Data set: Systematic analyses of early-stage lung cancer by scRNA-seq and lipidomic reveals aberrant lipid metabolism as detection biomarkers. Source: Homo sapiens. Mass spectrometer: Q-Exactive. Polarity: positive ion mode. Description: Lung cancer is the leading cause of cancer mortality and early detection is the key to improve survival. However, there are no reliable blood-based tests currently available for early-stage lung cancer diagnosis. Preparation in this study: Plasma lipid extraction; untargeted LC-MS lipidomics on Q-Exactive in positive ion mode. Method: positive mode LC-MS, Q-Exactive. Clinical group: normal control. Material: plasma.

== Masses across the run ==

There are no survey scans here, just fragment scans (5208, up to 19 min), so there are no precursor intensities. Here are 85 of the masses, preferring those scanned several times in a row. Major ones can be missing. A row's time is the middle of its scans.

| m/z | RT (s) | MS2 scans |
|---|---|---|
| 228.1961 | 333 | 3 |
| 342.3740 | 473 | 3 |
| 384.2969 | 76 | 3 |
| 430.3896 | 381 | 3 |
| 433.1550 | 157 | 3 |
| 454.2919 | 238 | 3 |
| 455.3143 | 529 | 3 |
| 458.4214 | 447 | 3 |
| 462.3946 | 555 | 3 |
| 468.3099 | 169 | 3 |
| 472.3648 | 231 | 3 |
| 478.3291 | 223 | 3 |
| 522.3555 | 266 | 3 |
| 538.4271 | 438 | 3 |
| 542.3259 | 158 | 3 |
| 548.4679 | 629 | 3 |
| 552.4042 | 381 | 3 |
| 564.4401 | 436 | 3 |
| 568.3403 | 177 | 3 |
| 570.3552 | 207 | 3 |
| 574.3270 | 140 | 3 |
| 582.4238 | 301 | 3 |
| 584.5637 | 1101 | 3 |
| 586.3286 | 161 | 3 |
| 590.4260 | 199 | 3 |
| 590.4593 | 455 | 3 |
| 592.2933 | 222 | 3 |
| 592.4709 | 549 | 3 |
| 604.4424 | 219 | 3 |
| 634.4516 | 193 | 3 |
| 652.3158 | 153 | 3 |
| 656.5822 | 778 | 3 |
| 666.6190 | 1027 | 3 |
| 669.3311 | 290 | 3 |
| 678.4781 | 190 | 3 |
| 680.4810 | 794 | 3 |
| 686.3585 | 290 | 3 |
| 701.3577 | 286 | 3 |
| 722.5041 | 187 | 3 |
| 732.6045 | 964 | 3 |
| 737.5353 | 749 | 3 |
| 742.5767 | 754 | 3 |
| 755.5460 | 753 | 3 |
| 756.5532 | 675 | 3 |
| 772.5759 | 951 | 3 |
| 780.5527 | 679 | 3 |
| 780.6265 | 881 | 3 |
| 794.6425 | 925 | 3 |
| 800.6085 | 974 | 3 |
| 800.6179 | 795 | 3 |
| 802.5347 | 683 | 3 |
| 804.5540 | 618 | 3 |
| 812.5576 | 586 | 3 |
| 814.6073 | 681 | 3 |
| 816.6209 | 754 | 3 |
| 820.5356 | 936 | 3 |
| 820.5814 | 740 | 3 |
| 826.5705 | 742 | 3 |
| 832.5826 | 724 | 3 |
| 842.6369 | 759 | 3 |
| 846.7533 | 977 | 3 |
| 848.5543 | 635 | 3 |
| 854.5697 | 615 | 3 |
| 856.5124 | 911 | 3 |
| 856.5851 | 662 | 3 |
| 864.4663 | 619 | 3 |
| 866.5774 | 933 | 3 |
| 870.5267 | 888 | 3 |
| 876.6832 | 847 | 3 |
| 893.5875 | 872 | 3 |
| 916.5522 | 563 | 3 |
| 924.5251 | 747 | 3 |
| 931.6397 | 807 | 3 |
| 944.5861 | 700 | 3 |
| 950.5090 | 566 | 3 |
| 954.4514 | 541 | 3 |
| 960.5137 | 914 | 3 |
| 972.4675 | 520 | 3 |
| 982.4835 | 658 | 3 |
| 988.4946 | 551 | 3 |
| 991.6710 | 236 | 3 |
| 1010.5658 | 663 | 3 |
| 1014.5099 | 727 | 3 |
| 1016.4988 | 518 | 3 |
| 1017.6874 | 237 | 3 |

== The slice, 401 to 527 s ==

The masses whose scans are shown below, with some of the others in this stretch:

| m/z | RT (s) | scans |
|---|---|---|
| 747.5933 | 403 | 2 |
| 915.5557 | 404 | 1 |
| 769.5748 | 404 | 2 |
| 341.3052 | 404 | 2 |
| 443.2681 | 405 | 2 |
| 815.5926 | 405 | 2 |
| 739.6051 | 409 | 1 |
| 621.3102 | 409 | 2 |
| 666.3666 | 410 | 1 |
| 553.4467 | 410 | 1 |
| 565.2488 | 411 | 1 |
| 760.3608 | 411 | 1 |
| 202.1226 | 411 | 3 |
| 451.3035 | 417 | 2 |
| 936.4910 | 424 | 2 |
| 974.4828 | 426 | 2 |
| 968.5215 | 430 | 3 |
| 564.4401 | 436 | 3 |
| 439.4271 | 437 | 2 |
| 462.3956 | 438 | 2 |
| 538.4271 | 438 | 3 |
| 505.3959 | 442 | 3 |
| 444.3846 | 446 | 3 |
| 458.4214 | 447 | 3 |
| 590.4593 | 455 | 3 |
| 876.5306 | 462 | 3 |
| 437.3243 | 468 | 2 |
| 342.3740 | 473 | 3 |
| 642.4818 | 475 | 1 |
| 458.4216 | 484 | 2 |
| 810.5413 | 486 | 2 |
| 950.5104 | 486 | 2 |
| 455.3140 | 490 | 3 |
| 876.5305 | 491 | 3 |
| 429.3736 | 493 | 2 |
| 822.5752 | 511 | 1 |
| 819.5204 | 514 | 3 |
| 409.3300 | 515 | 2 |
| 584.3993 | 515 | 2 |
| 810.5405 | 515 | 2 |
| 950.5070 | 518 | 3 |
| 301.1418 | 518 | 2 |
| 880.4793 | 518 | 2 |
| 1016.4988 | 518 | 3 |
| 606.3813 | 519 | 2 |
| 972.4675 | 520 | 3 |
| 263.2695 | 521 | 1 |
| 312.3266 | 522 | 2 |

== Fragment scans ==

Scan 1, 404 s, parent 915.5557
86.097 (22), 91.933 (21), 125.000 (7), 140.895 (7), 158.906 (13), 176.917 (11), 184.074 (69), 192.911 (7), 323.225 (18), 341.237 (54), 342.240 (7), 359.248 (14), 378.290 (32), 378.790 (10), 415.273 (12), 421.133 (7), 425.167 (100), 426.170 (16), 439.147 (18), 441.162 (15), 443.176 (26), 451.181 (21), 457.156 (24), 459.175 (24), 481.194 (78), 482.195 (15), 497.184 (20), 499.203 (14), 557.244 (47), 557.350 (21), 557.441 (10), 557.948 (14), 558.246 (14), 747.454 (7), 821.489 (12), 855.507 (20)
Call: By mass alone: 86.097 C5H12N+. No formula scored well. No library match.

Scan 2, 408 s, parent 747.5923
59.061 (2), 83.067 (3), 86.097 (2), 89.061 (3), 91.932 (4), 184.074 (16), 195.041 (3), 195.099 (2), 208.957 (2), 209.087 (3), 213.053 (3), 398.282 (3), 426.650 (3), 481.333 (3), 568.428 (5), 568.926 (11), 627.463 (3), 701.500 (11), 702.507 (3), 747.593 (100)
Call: By mass alone: 89.061 C4H9O2+, 86.097 C5H12N+, 59.061 C2H7N2+. Possible markers: 89.061 (polyethylene glycol unit). No formula scored well. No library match.

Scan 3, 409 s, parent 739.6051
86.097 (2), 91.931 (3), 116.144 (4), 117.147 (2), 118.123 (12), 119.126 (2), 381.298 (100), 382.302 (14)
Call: Best ion formula, uncertain: C42H84NaO8+. A better scan would help confirm this. (p = 0.83).
Peaks: m/z 381.298 C21H42NaO4+

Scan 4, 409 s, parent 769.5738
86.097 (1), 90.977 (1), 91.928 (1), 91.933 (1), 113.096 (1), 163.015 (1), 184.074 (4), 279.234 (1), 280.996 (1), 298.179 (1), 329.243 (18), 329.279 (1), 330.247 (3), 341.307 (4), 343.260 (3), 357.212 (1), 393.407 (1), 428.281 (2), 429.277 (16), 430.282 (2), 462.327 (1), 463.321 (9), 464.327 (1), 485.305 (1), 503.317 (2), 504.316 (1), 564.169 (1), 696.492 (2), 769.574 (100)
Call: Tentatively the lipid PA 39:0 (C42H83O8P, [M+Na]+). This ion alone may not settle the call. (p = 0.54).
Peaks: m/z 113.096 C7H13O+ | m/z 341.307 C21H41O3+ | m/z 485.305 C24H47NaO6P+ | m/z 769.574 precursor

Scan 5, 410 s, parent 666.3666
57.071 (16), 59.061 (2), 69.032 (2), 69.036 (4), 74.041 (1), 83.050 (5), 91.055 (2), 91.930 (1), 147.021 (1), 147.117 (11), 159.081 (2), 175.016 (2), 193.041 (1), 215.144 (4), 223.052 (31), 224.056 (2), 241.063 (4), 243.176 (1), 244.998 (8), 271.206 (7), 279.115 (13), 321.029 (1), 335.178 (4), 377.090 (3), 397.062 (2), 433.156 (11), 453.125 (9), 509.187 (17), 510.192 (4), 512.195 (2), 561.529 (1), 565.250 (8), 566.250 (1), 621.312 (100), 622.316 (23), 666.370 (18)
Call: Mass differences fit C2H7N to 621.312. By mass alone: 57.071 C4H9+. No formula scored well. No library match.

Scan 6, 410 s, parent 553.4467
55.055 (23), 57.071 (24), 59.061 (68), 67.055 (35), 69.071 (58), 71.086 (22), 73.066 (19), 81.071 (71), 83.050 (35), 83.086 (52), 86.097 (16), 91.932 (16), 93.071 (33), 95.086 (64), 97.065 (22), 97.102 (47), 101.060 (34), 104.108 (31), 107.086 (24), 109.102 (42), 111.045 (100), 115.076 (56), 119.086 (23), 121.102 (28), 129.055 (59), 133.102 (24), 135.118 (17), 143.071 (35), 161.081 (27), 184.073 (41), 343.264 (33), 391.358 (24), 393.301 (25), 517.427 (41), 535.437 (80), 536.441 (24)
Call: Mass differences fit H2O to 535.437, 2 H2O to 517.427. By mass alone: 135.118 C10H15+, 133.102 C10H13+, 121.102 C9H13+, 119.086 C9H11+, 109.102 C8H13+, 107.086 C8H11+, 104.108 C5H14NO+, 97.102 C7H13+, 95.086 C7H11+, 93.071 C7H9+, 86.097 C5H12N+, 83.086 C6H11+, 81.071 C6H9+, 71.086 C5H11+, 69.071 C5H9+, 67.055 C5H7+, 59.061 C2H7N2+, 57.071 C4H9+, 55.055 C4H7+. Possible markers: 104.108 (choline). Candidate ion formulas, none certain: C34H57N4O2+, score 0.36; C28H61N2O8+, score 0.08. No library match.

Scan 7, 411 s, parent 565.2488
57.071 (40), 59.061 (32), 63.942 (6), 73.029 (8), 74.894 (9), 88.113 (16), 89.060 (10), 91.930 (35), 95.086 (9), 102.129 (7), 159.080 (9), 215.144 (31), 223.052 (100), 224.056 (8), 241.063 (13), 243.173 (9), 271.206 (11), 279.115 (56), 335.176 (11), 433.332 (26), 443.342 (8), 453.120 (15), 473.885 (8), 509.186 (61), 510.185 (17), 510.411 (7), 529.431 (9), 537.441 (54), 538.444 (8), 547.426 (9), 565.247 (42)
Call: By mass alone: 102.129 C6H16N+, 95.086 C7H11+, 89.060 C4H9O2+, 88.113 C5H14N+, 73.029 C3H5O2+, 59.061 C2H7N2+, 57.071 C4H9+. No formula scored well. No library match.

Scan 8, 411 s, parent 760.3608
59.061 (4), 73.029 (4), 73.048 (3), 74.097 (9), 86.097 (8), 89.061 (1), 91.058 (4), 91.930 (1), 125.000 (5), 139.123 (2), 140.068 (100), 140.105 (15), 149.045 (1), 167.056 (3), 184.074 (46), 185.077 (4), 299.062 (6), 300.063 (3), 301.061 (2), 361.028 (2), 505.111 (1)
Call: By mass alone: 86.097 C5H12N+, 74.097 C4H12N+. No formula scored well. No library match.

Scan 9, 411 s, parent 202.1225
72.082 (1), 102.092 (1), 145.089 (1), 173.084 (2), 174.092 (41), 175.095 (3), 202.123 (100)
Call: Tentatively 6-ethoxy-2,4-dimethylquinoline, CCOc1ccc2nc(C)cc(C)c2c1 (C13H15NO, [M+H]+). (p = 0.66).
Candidates for C13H15NO [M+H]+, with the chance of each: 6-ethoxy-2,4-dimethylquinoline, CCOc1ccc2nc(C)cc(C)c2c1, p=0.66 | other, p=0.34
Peaks: m/z 174.092 C11H12NO+ loss of C2H4 | m/z 202.123 precursor

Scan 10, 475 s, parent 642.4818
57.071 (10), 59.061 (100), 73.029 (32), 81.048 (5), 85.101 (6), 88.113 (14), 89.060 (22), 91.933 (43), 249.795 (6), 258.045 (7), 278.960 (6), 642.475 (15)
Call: By mass alone: 89.060 C4H9O2+, 88.113 C5H14N+, 85.101 C6H13+, 73.029 C3H5O2+, 59.061 C2H7N2+, 57.071 C4H9+. Possible markers: 89.060 (polyethylene glycol unit). No formula scored well. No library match.

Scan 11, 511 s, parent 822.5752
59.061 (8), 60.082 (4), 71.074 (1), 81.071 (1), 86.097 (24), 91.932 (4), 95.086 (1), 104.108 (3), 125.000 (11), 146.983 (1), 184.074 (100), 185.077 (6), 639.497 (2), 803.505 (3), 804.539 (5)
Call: By mass alone: 86.097 C5H12N+, 59.061 C2H7N2+. No formula scored well. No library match.

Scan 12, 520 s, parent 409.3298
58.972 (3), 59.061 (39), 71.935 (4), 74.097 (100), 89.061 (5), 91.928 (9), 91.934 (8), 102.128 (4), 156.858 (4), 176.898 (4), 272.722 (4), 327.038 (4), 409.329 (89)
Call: By mass alone: 89.061 C4H9O2+, 74.097 C4H12N+, 59.061 C2H7N2+. Candidate ion formulas, none certain: C21H41N6O2+, score 0.09. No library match.

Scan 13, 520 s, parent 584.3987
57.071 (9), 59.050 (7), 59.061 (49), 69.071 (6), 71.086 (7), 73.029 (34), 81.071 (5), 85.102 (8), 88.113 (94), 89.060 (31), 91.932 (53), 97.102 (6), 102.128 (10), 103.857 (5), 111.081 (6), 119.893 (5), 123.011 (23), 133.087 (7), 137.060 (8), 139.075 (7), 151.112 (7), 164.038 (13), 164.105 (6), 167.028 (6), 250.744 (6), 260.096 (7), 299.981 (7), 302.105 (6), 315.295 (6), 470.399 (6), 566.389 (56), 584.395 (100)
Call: Mass differences fit H2O to 566.389. By mass alone: 102.128 C6H16N+, 97.102 C7H13+, 89.060 C4H9O2+, 88.113 C5H14N+, 85.102 C6H13+, 81.071 C6H9+, 73.029 C3H5O2+, 71.086 C5H11+, 69.071 C5H9+, 59.061 C2H7N2+, 59.050 C3H7O+, 57.071 C4H9+. Possible markers: 89.060 (polyethylene glycol unit). No formula scored well. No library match.

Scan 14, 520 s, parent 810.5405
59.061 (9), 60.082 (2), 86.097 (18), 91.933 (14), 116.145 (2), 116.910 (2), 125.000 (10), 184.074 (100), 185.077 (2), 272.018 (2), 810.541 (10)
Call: By mass alone: 86.097 C5H12N+, 59.061 C2H7N2+. No formula scored well. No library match.

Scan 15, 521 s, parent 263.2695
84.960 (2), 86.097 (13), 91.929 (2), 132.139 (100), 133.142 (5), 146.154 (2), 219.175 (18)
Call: Best ion formula, uncertain: C14H35N2O2+. (p = 0.78).
Peaks: m/z 86.097 C5H12N+ | m/z 132.139 C7H18NO+

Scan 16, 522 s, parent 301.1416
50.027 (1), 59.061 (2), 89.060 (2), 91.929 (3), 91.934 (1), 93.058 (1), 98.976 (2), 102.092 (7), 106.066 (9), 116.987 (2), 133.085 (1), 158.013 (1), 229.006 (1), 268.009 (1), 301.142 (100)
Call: By mass alone: 106.066 C7H8N+, 89.060 C4H9O2+, 59.061 C2H7N2+. Possible markers: 89.060 (polyethylene glycol unit). No formula scored well. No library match.

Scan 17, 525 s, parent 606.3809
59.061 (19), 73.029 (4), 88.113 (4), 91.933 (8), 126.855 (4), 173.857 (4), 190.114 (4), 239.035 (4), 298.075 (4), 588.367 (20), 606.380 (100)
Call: By mass alone: 88.113 C5H14N+, 73.029 C3H5O2+, 59.061 C2H7N2+. No formula scored well. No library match.

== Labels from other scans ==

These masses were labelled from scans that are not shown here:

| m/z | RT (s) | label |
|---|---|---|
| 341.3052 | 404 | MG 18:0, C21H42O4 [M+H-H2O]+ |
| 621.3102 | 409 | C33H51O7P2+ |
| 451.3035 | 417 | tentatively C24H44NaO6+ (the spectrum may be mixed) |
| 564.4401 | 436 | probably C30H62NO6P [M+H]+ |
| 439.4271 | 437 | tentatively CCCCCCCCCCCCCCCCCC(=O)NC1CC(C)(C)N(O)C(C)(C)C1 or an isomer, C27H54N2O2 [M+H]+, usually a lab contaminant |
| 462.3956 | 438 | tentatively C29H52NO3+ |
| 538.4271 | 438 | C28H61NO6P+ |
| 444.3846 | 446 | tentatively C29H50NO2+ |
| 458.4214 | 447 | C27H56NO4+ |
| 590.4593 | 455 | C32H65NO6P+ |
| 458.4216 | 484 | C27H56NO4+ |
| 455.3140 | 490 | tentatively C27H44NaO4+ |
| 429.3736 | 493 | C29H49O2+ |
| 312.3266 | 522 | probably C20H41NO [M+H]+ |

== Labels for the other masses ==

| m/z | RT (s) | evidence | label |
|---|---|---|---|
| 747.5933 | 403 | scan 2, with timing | probably [M+H]+ of the molecule that gives 769.5748 (tentatively PA 39:0) |
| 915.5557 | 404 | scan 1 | unknown |
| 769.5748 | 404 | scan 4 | tentatively PA 39:0, C42H83O8P [M+Na]+ |
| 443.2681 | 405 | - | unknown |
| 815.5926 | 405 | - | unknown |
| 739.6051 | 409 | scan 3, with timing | probably [2M+Na]+ of the molecule that gives 341.3052 (MG 18:0) |
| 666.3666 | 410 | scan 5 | unknown |
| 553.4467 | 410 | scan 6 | unknown |
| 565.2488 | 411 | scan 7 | unknown |
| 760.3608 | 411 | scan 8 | unknown |
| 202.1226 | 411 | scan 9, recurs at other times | tentatively 6-ethoxy-2,4-dimethylquinoline, C13H15NO [M+H]+ (perhaps background, or a peak's tail) |
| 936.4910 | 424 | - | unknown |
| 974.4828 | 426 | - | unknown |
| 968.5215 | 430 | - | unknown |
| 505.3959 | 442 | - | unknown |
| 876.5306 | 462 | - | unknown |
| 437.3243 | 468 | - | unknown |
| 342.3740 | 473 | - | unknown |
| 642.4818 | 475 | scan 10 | unknown |
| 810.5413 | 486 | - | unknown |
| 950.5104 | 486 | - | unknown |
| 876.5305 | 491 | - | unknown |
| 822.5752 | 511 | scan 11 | unknown |
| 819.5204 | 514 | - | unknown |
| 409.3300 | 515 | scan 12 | unknown |
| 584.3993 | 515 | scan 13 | unknown |
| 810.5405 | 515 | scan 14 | unknown |
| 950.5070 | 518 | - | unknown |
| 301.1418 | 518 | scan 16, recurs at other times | unknown (perhaps background, or a peak's tail) |
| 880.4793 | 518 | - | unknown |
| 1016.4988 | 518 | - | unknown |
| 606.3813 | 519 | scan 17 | unknown |
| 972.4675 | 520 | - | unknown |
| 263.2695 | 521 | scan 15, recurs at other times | tentatively C14H35N2O2+ (perhaps background, or a peak's tail) |

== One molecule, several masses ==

- At 404 s, 2 masses probably come from one molecule, tentatively PA 39:0 (C42H83O8P): 769.5748 [M+Na]+ and 747.5933 [M+H]+.
- At 404 s, 2 masses probably come from one molecule, MG 18:0 (C21H42O4): 341.3052 [M+H-H2O]+ and 739.6051 [2M+Na]+.